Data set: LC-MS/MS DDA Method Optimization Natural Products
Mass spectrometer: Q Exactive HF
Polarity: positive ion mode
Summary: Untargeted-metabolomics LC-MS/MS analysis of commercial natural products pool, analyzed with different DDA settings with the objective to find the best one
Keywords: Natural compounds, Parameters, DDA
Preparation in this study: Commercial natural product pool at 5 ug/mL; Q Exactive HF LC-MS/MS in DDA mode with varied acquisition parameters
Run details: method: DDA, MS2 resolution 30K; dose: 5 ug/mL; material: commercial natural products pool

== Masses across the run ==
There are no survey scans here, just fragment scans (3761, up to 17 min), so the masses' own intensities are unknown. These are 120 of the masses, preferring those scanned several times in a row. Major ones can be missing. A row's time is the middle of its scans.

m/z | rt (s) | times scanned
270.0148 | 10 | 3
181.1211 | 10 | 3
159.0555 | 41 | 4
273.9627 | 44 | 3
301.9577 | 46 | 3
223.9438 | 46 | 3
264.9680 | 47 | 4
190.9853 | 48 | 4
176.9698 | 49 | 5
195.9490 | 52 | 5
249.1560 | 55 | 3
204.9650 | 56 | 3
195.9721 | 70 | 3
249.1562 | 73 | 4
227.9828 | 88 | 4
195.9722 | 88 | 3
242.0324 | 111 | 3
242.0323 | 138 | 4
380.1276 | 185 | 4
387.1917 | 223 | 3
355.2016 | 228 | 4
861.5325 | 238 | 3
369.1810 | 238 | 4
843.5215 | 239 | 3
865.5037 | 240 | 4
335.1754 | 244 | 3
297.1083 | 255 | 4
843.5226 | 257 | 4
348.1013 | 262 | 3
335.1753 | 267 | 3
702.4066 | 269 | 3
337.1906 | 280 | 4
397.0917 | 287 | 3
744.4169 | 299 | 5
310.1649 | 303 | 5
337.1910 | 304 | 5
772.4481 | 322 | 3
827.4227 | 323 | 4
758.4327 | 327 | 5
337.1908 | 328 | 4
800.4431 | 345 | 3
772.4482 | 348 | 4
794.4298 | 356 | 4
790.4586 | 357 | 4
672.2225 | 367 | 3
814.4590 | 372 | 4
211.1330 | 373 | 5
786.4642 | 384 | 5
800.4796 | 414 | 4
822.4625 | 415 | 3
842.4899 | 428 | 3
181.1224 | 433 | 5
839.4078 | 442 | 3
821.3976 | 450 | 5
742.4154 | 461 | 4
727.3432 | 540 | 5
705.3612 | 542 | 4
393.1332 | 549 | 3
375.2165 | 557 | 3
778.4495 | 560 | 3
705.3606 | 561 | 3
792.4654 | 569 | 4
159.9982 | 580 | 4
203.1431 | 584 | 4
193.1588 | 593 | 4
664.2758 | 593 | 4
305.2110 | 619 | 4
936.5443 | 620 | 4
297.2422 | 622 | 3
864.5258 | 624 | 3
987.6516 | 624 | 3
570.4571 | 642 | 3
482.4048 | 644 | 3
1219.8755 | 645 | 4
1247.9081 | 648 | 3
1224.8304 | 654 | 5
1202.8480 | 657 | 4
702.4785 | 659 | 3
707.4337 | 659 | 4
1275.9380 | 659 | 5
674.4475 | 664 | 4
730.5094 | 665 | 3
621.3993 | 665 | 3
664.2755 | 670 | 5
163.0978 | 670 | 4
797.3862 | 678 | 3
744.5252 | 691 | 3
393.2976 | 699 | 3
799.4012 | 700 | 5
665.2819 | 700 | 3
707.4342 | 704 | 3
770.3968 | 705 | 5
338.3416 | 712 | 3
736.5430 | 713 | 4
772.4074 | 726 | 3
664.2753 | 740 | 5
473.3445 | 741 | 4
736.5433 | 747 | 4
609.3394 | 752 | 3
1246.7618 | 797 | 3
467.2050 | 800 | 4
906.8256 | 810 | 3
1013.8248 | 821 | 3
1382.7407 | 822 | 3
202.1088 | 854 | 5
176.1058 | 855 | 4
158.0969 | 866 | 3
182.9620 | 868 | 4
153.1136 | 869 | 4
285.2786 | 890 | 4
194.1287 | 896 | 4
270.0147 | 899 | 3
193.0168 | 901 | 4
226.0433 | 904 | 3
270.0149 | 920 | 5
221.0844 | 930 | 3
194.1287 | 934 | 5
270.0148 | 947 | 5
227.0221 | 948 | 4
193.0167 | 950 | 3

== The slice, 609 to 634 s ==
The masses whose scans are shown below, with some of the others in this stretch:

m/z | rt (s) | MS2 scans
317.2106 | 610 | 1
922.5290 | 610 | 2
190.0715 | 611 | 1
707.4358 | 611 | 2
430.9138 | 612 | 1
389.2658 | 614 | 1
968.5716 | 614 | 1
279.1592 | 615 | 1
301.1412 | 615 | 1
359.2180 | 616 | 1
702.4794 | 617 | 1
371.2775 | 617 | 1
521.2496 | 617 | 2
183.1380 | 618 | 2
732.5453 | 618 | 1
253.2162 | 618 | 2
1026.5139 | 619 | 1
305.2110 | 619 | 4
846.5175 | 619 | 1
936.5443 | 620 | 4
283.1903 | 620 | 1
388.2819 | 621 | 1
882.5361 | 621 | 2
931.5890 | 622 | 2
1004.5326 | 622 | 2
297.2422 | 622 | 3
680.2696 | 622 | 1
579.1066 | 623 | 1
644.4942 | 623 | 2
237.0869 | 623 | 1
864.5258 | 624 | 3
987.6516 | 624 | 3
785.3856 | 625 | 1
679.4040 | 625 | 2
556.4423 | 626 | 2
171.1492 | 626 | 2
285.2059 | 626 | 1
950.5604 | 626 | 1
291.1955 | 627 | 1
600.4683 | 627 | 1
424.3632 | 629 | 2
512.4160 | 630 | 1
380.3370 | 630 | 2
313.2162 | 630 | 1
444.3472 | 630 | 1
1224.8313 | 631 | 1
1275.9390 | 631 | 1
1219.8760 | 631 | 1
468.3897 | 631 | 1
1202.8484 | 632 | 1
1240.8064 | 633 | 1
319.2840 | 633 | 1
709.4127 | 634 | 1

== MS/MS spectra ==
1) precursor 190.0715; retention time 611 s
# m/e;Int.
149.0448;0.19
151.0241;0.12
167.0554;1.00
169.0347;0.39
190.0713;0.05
Likely siloxane background ion. Estimated probability 0.95.

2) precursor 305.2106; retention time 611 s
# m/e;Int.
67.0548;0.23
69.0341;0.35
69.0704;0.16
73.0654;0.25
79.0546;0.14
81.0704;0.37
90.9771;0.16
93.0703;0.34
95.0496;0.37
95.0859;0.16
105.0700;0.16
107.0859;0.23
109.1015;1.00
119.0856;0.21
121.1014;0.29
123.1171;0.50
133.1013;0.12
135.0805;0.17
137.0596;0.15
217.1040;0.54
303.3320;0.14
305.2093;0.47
Ion C19H29O3+, likely [M+H]+ of C19H28O3; structure open. Estimated probability 0.74.
Peak assignments: 305.2093 precursor; 137.0596 C8H9O2+; 135.0805 C9H11O+; 133.1013 C10H13+; 123.1171 C9H15+; 121.1014 C9H13+; 119.0856 C9H11+; 109.1015 C8H13+; 107.0859 C8H11+; 105.0700 C8H9+; 95.0859 C7H11+; 95.0496 C6H7O+; 93.0703 C7H9+; 81.0704 C6H9+; 79.0546 C6H7+; 73.0654 C4H9O+; 69.0704 C5H9+; 69.0341 C4H5O+; 67.0548 C5H7+

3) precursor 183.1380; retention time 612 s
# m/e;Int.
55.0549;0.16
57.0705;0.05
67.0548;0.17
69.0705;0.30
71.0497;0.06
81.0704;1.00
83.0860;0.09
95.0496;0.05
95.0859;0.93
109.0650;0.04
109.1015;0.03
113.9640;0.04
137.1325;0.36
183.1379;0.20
Ion C11H19O2+, likely [M+H]+ of C11H18O2; structure open. Estimated probability 0.85.
Peak assignments: 183.1379 precursor; 137.1325 C10H17+ (CH2O2 lost); 95.0859 C7H11+ (C4H8O2 lost); 95.0496 C6H7O+ (C5H12O lost); 83.0860 C6H11+; 81.0704 C6H9+; 71.0497 C4H7O+; 69.0705 C5H9+; 67.0548 C5H7+; 57.0705 C4H9+; 55.0549 C4H7+

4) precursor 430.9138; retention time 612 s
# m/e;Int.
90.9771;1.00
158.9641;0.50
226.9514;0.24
Likely salt cluster ion. Estimated probability 0.84.

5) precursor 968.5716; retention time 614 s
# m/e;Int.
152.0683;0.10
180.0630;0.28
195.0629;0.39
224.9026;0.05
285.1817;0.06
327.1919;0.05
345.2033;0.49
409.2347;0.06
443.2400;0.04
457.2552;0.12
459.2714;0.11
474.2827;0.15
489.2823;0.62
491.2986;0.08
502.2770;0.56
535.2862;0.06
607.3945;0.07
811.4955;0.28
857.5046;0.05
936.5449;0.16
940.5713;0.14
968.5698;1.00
Mass differences fit CH4O to 936.5449. No formula scored well. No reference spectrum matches.

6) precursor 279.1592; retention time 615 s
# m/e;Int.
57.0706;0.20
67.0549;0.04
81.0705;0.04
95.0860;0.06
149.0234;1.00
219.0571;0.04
[M+H]+ of C16H22O4; a weak lead is Dibutyl phthalate, CCCCOC(=O)c1ccccc1C(=O)OCCCC or something close to it. Estimated probability 0.66.
Peak assignments: 149.0234 C8H5O3+; 95.0860 C7H11+; 81.0705 C6H9+; 57.0706 C4H9+

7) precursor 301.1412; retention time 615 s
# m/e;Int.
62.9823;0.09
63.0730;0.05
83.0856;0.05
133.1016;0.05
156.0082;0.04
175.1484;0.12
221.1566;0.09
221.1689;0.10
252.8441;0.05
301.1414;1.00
Elutes with scan 6, and the two masses fit one molecule, C16H22O4, as [M+H]+ there and [M+Na]+ here. That would make the ion C16H22NaO4+.

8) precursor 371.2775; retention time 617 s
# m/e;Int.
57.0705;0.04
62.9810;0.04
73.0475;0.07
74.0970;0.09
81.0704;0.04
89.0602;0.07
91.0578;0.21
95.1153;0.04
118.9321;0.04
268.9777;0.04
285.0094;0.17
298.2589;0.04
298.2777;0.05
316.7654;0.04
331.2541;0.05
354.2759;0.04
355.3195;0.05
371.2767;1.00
Low-mass fragments fit 89.0602 C4H9O2+, 81.0704 C6H9+. Commonly read as 89.0602 (polyethylene glycol unit), though other structures fit. No formula scored well. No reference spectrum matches.

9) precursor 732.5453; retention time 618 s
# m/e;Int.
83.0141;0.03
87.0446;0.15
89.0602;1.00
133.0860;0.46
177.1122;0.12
[M+NH4]+ of C36H74O13; a weak lead is CCCCCCCCCCCCOCCOCCOCCOCCOCCOCCOCCOCCOCCOCCOCCOCCO or something close to it. Estimated probability 0.59.
Peak assignments: 177.1122 C8H17O4+; 133.0860 C6H13O3+; 89.0602 C4H9O2+; 87.0446 C4H7O2+

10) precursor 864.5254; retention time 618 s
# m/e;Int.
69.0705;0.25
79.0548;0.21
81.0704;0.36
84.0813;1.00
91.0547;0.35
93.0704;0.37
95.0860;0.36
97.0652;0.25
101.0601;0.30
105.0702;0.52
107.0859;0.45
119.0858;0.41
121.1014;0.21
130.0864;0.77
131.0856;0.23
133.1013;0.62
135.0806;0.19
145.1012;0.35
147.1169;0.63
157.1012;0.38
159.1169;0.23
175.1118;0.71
Ion formula probably C50H74NO11+. Estimated probability 0.69.
Peak assignments: 175.1118 C12H15O+; 159.1169 C12H15+; 157.1012 C12H13+; 147.1169 C11H15+; 145.1012 C11H13+; 135.0806 C9H11O+; 133.1013 C10H13+; 131.0856 C10H11+; 130.0864 C6H12NO2+; 121.1014 C9H13+; 119.0858 C9H11+; 107.0859 C8H11+; 105.0702 C8H9+; 101.0601 C5H9O2+; 97.0652 C6H9O+; 95.0860 C7H11+; 93.0704 C7H9+; 91.0547 C7H7+; 84.0813 C5H10N+; 81.0704 C6H9+; 79.0548 C6H7+; 69.0705 C5H9+
Possible structures for C50H77NO13 [M+H-2H2O]+ (probability): 0.17 COC1CC(CC(C)C2CC(=O)C(C)C=C(C)C(O)C(OC)C(=O)C(C)CC(C)C=CC=CC=C(C)C(O)CC3CCC(C)C(O)(O3)C(=O)C(=O)N3CCCCC3C(=O)O2)CCC1O; 0.03 41-O-demethylrapamycin, COC1CC2CCC(C)C(O)(O2)C(=O)C(=O)N2CCCCC2C(=O)OC(C(C)CC2CCC(O)C(O)C2)CC(=O)C(C)C=C(C)C(O)C(OC)C(=O)C(C)CC(C)C=CC=CC=C1C; 0.80 other

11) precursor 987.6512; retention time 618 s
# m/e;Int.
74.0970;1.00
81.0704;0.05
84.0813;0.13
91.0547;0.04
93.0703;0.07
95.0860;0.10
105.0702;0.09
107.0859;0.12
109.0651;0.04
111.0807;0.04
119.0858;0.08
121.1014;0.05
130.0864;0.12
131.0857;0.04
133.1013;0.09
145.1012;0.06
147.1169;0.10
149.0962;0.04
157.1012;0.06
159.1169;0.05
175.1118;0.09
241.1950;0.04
[M+NH4]+ of C55H87NO13; a weak lead is CCOC1CCC(CC(C)C2CC(=O)C(C)C=C(C)C(OCC)C(OC)C(=O)C(C)CC(C)C=CC=CC=C(C)C(OC)CC3CCC(C)C(O)(O3)C(=O)C(=O)N3CCCCC3C(=O)O2)CC1OC or something close to it. Estimated probability 0.52.
Peak assignments: 241.1950 C18H25+; 175.1118 C12H15O+; 159.1169 C12H15+; 157.1012 C12H13+; 147.1169 C11H15+; 145.1012 C11H13+; 133.1013 C10H13+; 130.0864 C6H12NO2+; 121.1014 C9H13+; 119.0858 C9H11+; 107.0859 C8H11+; 105.0702 C8H9+; 95.0860 C7H11+; 93.0703 C7H9+; 91.0547 C7H7+; 84.0813 C5H10N+; 81.0704 C6H9+; 74.0970 C4H12N+
Possible structures for C55H87NO13 [M+NH4]+ (probability): 0.06 CCCCOC1CCC(CC(C)C2CC(=O)C(C)C=C(C)C(O)C(OC)C(=O)C(C)CC(C)C=CC=CC=C(C)C(OC)CC3CCC(C)C(O)(O3)C(=O)C(=O)N3CCCCC3C(=O)O2)CC1OC; 0.06 CCOC1CCC(CC(C)C2CC(=O)C(C)C=C(C)C(OCC)C(OC)C(=O)C(C)CC(C)C=CC=CC=C(C)C(OC)CC3CCC(C)C(O)(O3)C(=O)C(=O)N3CCCCC3C(=O)O2)CC1OC; 0.05 C=C1C(C)CC(C)C=CC=CC=C(C)C(OC)CC2CCC(C)C(O)(O2)C(=O)C(=O)N2CCCCC2C(=O)OC(C(C)CC2CCC(OCCOC)C(OC)C2)CC(=O)C(C)C=C(C)C(O)C1OC; 0.04 CCCOC1CCC(CC(C)C2CC(=O)C(C)C=C(C)C(OC)C(OC)C(=O)C(C)CC(C)C=CC=CC=C(C)C(OC)CC3CCC(C)C(O)(O3)C(=O)C(=O)N3CCCCC3C(=O)O2)CC1OC; 0.79 other

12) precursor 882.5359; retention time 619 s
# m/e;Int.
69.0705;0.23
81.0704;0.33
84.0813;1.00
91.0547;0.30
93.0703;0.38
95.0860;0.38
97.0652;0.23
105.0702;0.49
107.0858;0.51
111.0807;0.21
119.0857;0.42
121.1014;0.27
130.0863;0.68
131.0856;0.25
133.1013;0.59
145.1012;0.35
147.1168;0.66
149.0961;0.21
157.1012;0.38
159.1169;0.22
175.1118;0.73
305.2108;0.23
Ion formula probably C50H76NO12+. Estimated probability 0.81.
Peak assignments: 305.2108 C19H29O3+; 175.1118 C12H15O+; 159.1169 C12H15+; 157.1012 C12H13+; 149.0961 C10H13O+; 147.1168 C11H15+; 145.1012 C11H13+; 133.1013 C10H13+; 131.0856 C10H11+; 130.0863 C6H12NO2+; 121.1014 C9H13+; 119.0857 C9H11+; 111.0807 C7H11O+; 107.0858 C8H11+; 105.0702 C8H9+; 97.0652 C6H9O+; 95.0860 C7H11+; 93.0703 C7H9+; 91.0547 C7H7+; 84.0813 C5H10N+; 81.0704 C6H9+; 69.0705 C5H9+
Possible structures (probability): 0.18 COC1CC(CC(C)C2CC(=O)C(C)=CC(C)C(O)C(OC)C(=O)C(C)CC(C)C=CC=CC=C(C)C(O)CC3CCC(C)C(O)(O3)C(=O)C(=O)N3CCCCC3C(=O)O2)CCC1O as [M+H-H2O]+; 0.05 COC1CC(CC(C)C2CC(=O)C(C)C=C(C)C(O)C(OC)C(=O)C(C)CC(C)C=CC=CC=C(C)C=CC3CCC(C)C(O)(O3)C(=O)C(=O)N3CCCCC3C(=O)O2)CCC1O as [M+H]+; 0.03 41-O-demethylrapamycin, COC1CC2CCC(C)C(O)(O2)C(=O)C(=O)N2CCCCC2C(=O)OC(C(C)CC2CCC(O)C(O)C2)CC(=O)C(C)C=C(C)C(O)C(OC)C(=O)C(C)CC(C)C=CC=CC=C1C as [M+H-H2O]+; 0.74 other

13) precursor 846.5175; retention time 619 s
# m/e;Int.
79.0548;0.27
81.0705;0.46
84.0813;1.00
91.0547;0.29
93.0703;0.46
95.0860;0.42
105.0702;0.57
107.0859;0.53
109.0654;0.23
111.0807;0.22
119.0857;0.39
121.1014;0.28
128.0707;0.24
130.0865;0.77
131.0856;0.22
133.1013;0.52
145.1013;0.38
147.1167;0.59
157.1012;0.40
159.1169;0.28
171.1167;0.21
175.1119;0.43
Low-mass fragments fit 171.1167 C13H15+, 159.1169 C12H15+, 157.1012 C12H13+, 147.1167 C11H15+, 145.1013 C11H13+, 133.1013 C10H13+, 131.0856 C10H11+, 130.0865 C6H12NO2+, 128.0707 C6H10NO2+, 121.1014 C9H13+, 119.0857 C9H11+, 111.0807 C7H11O+, 107.0859 C8H11+, 105.0702 C8H9+, 95.0860 C7H11+, 93.0703 C7H9+, 91.0547 C7H7+, 84.0813 C5H10N+, 81.0705 C6H9+, 79.0548 C6H7+. Commonly read as 91.0547 (benzyl or tropylium), 84.0813 (lysine or pipecolate immonium), though other structures fit. No formula scored well. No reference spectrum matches.

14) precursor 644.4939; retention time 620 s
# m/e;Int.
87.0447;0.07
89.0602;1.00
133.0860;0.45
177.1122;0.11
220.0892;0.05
Ion C32H70NO11+, likely [M+NH4]+ of C32H66O11; structure open. Estimated probability 0.87. Class: Organooxygen compounds.
Peak assignments: 177.1122 C8H17O4+; 133.0860 C6H13O3+; 89.0602 C4H9O2+; 87.0447 C4H7O2+
Possible structures for C32H66O11 [M+NH4]+ (probability): 0.37 CCCCCCCCCCCCOCCOCCOCCOCCOCCOCCOCCOCCOCCOCCO; 0.06 CC(C)CC(C)CC(CC(C)C)OCCOCCOCCOCCOCCOCCOCCOCCOCCOCCO; 0.04 CCCCCCCCCCC(C)OCCOCCOCCOCCOCCOCCOCCOCCOCCOCCO (in silico); 0.53 other

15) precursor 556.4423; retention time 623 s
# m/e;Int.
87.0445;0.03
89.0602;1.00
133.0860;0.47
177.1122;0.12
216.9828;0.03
Likely Octaethylene glycol monododecyl ether, CCCCCCCCCCCCOCCOCCOCCOCCOCCOCCOCCOCCO or a close isomer (C28H58O9, [M+NH4]+). Estimated probability 0.73. Class: Organooxygen compounds.
Peak assignments: 177.1122 C8H17O4+; 133.0860 C6H13O3+; 89.0602 C4H9O2+

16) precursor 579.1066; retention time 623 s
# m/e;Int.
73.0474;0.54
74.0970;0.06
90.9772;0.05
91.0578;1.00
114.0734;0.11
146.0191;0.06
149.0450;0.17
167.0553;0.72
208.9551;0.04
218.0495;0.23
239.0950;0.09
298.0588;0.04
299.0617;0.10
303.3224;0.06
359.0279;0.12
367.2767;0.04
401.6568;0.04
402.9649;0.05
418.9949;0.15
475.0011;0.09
Likely siloxane background ion. Estimated probability 0.95.

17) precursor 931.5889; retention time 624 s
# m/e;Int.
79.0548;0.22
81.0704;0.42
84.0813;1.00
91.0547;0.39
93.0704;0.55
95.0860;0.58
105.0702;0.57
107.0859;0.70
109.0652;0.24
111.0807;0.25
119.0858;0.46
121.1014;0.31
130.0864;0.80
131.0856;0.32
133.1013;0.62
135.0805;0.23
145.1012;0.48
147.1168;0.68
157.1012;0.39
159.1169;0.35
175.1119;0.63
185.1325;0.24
[M+NH4]+ of C51H79NO13, probably Rapamycin, COC1CC2CCC(C)C(O)(O2)C(=O)C(=O)N2CCCCC2C(=O)OC(C(C)CC2CCC(O)C(OC)C2)CC(=O)C(C)C=C(C)C(O)C(OC)C(=O)C(C)CC(C)C=CC=CC=C1C. Estimated probability 0.78. Class: Peptidomimetics.
Peak assignments: 185.1325 C14H17+; 175.1119 C12H15O+; 159.1169 C12H15+; 157.1012 C12H13+; 147.1168 C11H15+; 145.1012 C11H13+; 135.0805 C9H11O+; 133.1013 C10H13+; 131.0856 C10H11+; 130.0864 C6H12NO2+; 121.1014 C9H13+; 119.0858 C9H11+; 111.0807 C7H11O+; 109.0652 C7H9O+; 107.0859 C8H11+; 105.0702 C8H9+; 95.0860 C7H11+; 93.0704 C7H9+; 91.0547 C7H7+; 84.0813 C5H10N+ tetrahydropyridinium (piperidine type); 81.0704 C6H9+; 79.0548 C6H7+
Possible structures for C51H79NO13 [M+NH4]+ (probability): 0.78 Rapamycin, COC1CC2CCC(C)C(O)(O2)C(=O)C(=O)N2CCCCC2C(=O)OC(C(C)CC2CCC(O)C(OC)C2)CC(=O)C(C)C=C(C)C(O)C(OC)C(=O)C(C)CC(C)C=CC=CC=C1C; 0.04 Seco Rapamycin, COC(CC1CCC(C)C(O)(C(=O)C(=O)N2CCCCC2C(=O)O)O1)C(C)=CC=CC=CC(C)CC(C)C(=O)C(OC)C(O)C(C)=CC(C)C(=O)C=CC(C)CC1CCC(O)C(OC)C1; 0.18 other

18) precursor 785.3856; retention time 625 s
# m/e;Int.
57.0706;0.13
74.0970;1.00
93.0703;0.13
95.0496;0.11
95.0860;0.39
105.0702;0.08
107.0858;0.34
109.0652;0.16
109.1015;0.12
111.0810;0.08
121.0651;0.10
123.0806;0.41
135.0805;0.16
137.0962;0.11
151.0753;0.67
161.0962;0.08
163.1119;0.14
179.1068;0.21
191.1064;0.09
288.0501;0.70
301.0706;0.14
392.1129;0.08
Ion C41H57N2O13+, likely [M+H]+ of C41H56N2O13; structure open. Estimated probability 0.71.
Peak assignments: 392.1129 C22H18NO6+; 301.0706 C16H13O6+; 288.0501 C14H10NO6+; 191.1064 C12H15O2+; 179.1068 C11H15O2+; 163.1119 C11H15O+; 161.0962 C11H13O+; 151.0753 C9H11O2+; 137.0962 C9H13O+; 135.0805 C9H11O+; 123.0806 C8H11O+; 121.0651 C8H9O+; 111.0810 C7H11O+; 109.1015 C8H13+; 109.0652 C7H9O+; 107.0858 C8H11+; 105.0702 C8H9+; 95.0860 C7H11+; 95.0496 C6H7O+; 93.0703 C7H9+; 74.0970 C4H12N+; 57.0706 C4H9+

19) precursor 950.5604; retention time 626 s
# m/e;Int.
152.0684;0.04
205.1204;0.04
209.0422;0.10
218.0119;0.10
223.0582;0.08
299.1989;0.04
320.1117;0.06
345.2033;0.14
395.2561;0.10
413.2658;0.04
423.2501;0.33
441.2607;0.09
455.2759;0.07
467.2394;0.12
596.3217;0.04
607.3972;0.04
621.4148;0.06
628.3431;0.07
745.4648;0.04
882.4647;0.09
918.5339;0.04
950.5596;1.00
Ion C52H81NNaO13+, likely [M+Na]+ of C52H81NO13; structure open. Estimated probability 0.95.
Peak assignments: 950.5596 precursor; 918.5339 C51H77NNaO12+ (CH4O lost); 745.4648 C44H66NaO8+; 628.3431 C30H53NaO12+•; 607.3972 C36H56NaO6+; 455.2759 C26H40NaO5+; 441.2607 C25H38NaO5+; 423.2501 C25H36NaO4+; 413.2658 C24H38NaO4+; 395.2561 C24H36NaO3+; 345.2033 C19H30NaO4+; 320.1117 C14H19NNaO6+; 299.1989 C18H28NaO2+; 223.0582 C9H12NaO5+; 209.0422 C8H10NaO5+; 205.1204 C11H18NaO2+; 152.0684 C6H11NNaO2+
Possible structures for C52H81NO13 [M+Na]+ (probability): 0.05 COC1CC2CCC(C)C(O)(O2)C(=O)C(=O)N2CCCCC2C(=O)OC(C(C)CC2CCC(O)C(OC)C2)CC(=O)C(C)C=C(C)C(OC)C(OC)C(=O)C(C)CC(C)C=CC=CC=C1C; 0.04 COC1CC2CCC(C)C(O)(O2)C(=O)C(=O)N2CCCCC2C(=O)OC(C(C)CC2CCC(O)C(OC)C2)CC(=O)C(C)=CC(C)C(O)C(OC)C(=O)C(C)CCC(C)C=CC=CC=C1C; 0.03 Homorapamycin B, CCC1C=CC=CC=C(C)C(OC)CC2CCC(C)C(O)(O2)C(=O)C(=O)N2CCCCC2C(=O)OC(C(C)CC2CCC(O)C(OC)C2)CC(=O)C(C)C=C(C)C(O)C(OC)C(=O)C(C)C1; 0.88 other

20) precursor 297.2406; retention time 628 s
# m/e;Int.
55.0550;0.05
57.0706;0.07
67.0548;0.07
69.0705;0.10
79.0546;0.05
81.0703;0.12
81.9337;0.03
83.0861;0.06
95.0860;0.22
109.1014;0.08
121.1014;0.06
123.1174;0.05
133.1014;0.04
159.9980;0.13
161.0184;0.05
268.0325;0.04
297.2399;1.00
Ion formula probably C16H34NaO3+. This ion alone may not settle the call. Estimated probability 0.62.
Peak assignments: 297.2399 precursor; 123.1174 C9H15+; 121.1014 C9H13+; 109.1014 C8H13+; 95.0860 C7H11+; 83.0861 C6H11+; 81.0703 C6H9+; 79.0546 C6H7+; 69.0705 C5H9+; 67.0548 C5H7+; 57.0706 C4H9+; 55.0550 C4H7+

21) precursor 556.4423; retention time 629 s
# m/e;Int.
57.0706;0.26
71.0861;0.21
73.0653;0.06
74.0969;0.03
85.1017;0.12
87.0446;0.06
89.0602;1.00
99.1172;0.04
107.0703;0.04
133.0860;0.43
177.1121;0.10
Likely Octaethylene glycol monododecyl ether, CCCCCCCCCCCCOCCOCCOCCOCCOCCOCCOCCOCCO or a close isomer (C28H58O9, [M+NH4]+). Estimated probability 0.74. Class: Organooxygen compounds.
Peak assignments: 177.1121 C8H17O4+; 133.0860 C6H13O3+; 99.1172 C7H15+; 89.0602 C4H9O2+; 87.0446 C4H7O2+; 85.1017 C6H13+; 73.0653 C4H9O+; 71.0861 C5H11+; 57.0706 C4H9+

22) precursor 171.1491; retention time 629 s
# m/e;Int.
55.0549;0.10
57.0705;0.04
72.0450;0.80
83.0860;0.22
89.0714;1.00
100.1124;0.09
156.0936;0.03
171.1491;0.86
Ion C9H19N2O+, likely [M+H]+ of C9H18N2O; structure open. Estimated probability 0.89.
Peak assignments: 171.1491 precursor; 100.1124 C6H14N+ (C3H5NO lost); 89.0714 C3H9N2O+ (C6H10 lost); 83.0860 C6H11+ (C3H8N2O lost); 72.0450 C3H6NO+ (C6H13N lost); 57.0705 C4H9+; 55.0549 C4H7+
Possible structures for C9H18N2O [M+H]+ (probability): 0.15 3-Cyclohexyl-1,1-dimethylurea, CN(C)C(=O)NC1CCCCC1; 0.85 other

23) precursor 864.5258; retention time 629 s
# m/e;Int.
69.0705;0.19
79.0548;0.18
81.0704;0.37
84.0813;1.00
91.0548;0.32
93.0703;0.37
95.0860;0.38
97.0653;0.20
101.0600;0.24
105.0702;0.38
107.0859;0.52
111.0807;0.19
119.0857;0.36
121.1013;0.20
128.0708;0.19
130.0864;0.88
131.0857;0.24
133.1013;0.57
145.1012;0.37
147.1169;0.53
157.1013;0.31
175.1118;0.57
Ion formula probably C50H74NO11+. Estimated probability 0.69.
Peak assignments: 175.1118 C12H15O+; 157.1013 C12H13+; 147.1169 C11H15+; 145.1012 C11H13+; 133.1013 C10H13+; 131.0857 C10H11+; 130.0864 C6H12NO2+; 128.0708 C6H10NO2+; 121.1013 C9H13+; 119.0857 C9H11+; 111.0807 C7H11O+; 107.0859 C8H11+; 105.0702 C8H9+; 101.0600 C5H9O2+; 97.0653 C6H9O+; 95.0860 C7H11+; 93.0703 C7H9+; 91.0548 C7H7+; 84.0813 C5H10N+; 81.0704 C6H9+; 79.0548 C6H7+; 69.0705 C5H9+
Possible structures for C50H77NO13 [M+H-2H2O]+ (probability): 0.17 COC1CC(CC(C)C2CC(=O)C(C)C=C(C)C(O)C(OC)C(=O)C(C)CC(C)C=CC=CC=C(C)C(O)CC3CCC(C)C(O)(O3)C(=O)C(=O)N3CCCCC3C(=O)O2)CCC1O; 0.03 41-O-demethylrapamycin, COC1CC2CCC(C)C(O)(O2)C(=O)C(=O)N2CCCCC2C(=O)OC(C(C)CC2CCC(O)C(O)C2)CC(=O)C(C)C=C(C)C(O)C(OC)C(=O)C(C)CC(C)C=CC=CC=C1C; 0.80 other

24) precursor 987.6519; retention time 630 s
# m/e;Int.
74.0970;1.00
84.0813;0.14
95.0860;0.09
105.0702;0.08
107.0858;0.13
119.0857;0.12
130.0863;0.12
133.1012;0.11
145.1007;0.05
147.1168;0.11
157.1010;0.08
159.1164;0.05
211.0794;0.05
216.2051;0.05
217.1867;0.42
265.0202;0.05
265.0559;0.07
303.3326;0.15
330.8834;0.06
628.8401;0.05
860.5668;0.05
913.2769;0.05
Ion C55H91N2O13+, likely [M+NH4]+ of C55H87NO13; structure open. Estimated probability 0.74.
Peak assignments: 860.5668 C52H78NO9+; 265.0559 C9H13O9+; 265.0202 C8H9O10+; 159.1164 C12H15+; 157.1010 C12H13+; 147.1168 C11H15+; 145.1007 C11H13+; 133.1012 C10H13+; 130.0863 C6H12NO2+; 119.0857 C9H11+; 107.0858 C8H11+; 105.0702 C8H9+; 95.0860 C7H11+; 84.0813 C5H10N+; 74.0970 C4H12N+
Possible structures for C55H87NO13 [M+NH4]+ (probability): 0.15 CCCOC1CCC(CC(C)C2CC(=O)C(C)C=C(C)C(OC)C(OC)C(=O)C(C)CC(C)C=CC=CC=C(C)C(OC)CC3CCC(C)C(O)(O3)C(=O)C(=O)N3CCCCC3C(=O)O2)CC1OC; 0.12 C=C1C(C)CC(C)C=CC=CC=C(C)C(OC)CC2CCC(C)C(O)(O2)C(=O)C(=O)N2CCCCC2C(=O)OC(C(C)CC2CCC(OCCOC)C(OC)C2)CC(=O)C(C)C=C(C)C(O)C1OC; 0.12 CCOC1CCC(CC(C)C2CC(=O)C(C)C=C(C)C(OCC)C(OC)C(=O)C(C)CC(C)C=CC=CC=C(C)C(OC)CC3CCC(C)C(O)(O3)C(=O)C(=O)N3CCCCC3C(=O)O2)CC1OC; 0.09 COC1CC2CCC(C)C(O)(O2)C(=O)C(=O)N2CCCCC2C(=O)OC(C(C)CC2CCC(COCCO)C(OC)C2)CC(=O)C(C)C=C(C)C(C)C(OC)C(=O)C(C)CC(C)C=CC=CC=C1C; 0.08 COC1CC2CCC(C)C(C)(O2)C(=O)C(=O)N2CCCCC2C(=O)OC(C(C)CC2CCC(OCCO)C(OC)C2)CC(=O)C(C)C=C(C)C(OC)C(OC)C(=O)C(C)CC(C)C=CC=CC=C1C; 0.44 other

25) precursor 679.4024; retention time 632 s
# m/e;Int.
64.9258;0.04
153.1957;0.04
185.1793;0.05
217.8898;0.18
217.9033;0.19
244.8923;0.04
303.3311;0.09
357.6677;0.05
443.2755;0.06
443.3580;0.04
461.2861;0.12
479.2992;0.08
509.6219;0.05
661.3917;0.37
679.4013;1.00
Ion formula C35H60NaO11+; adduct and structure open. A better scan would help confirm this.

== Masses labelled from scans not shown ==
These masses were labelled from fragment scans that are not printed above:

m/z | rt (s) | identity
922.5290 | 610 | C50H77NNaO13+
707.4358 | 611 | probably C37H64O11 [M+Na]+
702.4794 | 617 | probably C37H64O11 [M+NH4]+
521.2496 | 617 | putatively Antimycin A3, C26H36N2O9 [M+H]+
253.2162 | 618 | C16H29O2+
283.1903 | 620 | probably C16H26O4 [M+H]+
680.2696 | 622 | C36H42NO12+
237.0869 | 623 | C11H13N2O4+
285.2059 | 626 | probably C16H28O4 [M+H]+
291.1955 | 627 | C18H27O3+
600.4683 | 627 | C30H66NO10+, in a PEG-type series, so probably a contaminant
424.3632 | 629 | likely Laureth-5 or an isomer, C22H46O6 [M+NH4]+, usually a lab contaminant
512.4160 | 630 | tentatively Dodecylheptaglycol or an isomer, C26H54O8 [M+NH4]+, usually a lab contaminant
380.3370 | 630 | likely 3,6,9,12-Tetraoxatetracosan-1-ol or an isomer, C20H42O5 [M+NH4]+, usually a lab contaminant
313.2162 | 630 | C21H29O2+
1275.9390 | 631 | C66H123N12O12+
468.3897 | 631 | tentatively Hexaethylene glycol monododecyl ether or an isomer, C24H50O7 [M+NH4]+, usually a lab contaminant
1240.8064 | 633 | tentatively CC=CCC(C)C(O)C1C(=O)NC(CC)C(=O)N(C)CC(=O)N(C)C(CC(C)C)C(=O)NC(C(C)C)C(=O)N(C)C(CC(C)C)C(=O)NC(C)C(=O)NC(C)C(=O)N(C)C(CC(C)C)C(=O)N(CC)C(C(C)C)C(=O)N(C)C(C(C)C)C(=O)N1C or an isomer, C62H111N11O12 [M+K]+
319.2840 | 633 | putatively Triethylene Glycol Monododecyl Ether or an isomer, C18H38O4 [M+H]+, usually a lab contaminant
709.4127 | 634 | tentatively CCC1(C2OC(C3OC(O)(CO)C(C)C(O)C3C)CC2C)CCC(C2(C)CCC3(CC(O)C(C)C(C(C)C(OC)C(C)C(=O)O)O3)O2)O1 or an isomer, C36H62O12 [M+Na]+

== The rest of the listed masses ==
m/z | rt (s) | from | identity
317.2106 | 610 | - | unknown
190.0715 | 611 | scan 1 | probably a siloxane background ion
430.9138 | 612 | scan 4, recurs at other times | probably a salt cluster ion (perhaps background, or a peak's tail)
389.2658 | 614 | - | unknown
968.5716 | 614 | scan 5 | unknown
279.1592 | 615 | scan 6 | tentatively Dibutyl phthalate or an isomer, C16H22O4 [M+H]+, usually a lab contaminant
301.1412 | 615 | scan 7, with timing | probably [M+Na]+ of the molecule that gives 279.1592 (tentatively Dibutyl phthalate or an isomer), usually a lab contaminant
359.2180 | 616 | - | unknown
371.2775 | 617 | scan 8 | unknown
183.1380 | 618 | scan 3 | probably C11H18O2 [M+H]+
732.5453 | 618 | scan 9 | tentatively CCCCCCCCCCCCOCCOCCOCCOCCOCCOCCOCCOCCOCCOCCOCCOCCO or an isomer, C36H74O13 [M+NH4]+, usually a lab contaminant
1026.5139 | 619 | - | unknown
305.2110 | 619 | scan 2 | probably C19H28O3 [M+H]+
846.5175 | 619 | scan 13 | unknown
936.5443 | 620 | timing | probably [M+Na]+ of the molecule that gives 931.5890 (likely Rapamycin)
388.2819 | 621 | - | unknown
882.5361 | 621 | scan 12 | tentatively C50H76NO12+
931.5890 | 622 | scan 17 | likely Rapamycin, C51H79NO13 [M+NH4]+
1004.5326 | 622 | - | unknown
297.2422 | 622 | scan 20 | tentatively C16H34NaO3+
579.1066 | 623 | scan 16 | probably a siloxane background ion
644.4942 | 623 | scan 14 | probably C32H66O11 [M+NH4]+, in a PEG-type series, so probably a contaminant
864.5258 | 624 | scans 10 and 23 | tentatively C50H74NO11+
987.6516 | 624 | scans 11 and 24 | tentatively CCOC1CCC(CC(C)C2CC(=O)C(C)C=C(C)C(OCC)C(OC)C(=O)C(C)CC(C)C=CC=CC=C(C)C(OC)CC3CCC(C)C(O)(O3)C(=O)C(=O)N3CCCCC3C(=O)O2)CC1OC or an isomer, C55H87NO13 [M+NH4]+
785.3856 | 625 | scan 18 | probably C41H56N2O13 [M+H]+
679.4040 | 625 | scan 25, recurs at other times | probably C35H60NaO11+ (perhaps background, or a peak's tail)
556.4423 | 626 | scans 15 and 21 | likely Octaethylene glycol monododecyl ether or an isomer, C28H58O9 [M+NH4]+, usually a lab contaminant
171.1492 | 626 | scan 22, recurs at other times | probably C9H18N2O [M+H]+ (perhaps background, or a peak's tail)
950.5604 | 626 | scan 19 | probably C52H81NO13 [M+Na]+
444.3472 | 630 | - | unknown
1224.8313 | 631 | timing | probably [M+Na]+ of the molecule that gives 1240.8064 (C62H111N11O12)
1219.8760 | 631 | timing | probably [M+NH4]+ of the molecule that gives 1240.8064 (C62H111N11O12)
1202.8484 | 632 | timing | probably [M+H]+ of the molecule that gives 1240.8064 (C62H111N11O12)

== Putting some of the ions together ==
- At 615 s, 2 masses probably come from one molecule, tentatively Dibutyl phthalate or an isomer (C16H22O4), usually a lab contaminant: 279.1592 [M+H]+ and 301.1412 [M+Na]+.
- At 622 s, 2 masses probably come from one molecule, likely Rapamycin (C51H79NO13): 931.5890 [M+NH4]+ and 936.5443 [M+Na]+.
- At 633 s, 4 masses probably come from one molecule, tentatively CC=CCC(C)C(O)C1C(=O)NC(CC)C(=O)N(C)CC(=O)N(C)C(CC(C)C)C(=O)NC(C(C)C)C(=O)N(C)C(CC(C)C)C(=O)NC(C)C(=O)NC(C)C(=O)N(C)C(CC(C)C)C(=O)N(CC)C(C(C)C)C(=O)N(C)C(C(C)C)C(=O)N1C or an isomer (C62H111N11O12): 1240.8064 [M+K]+, 1202.8484 [M+H]+, 1224.8313 [M+Na]+ and 1219.8760 [M+NH4]+.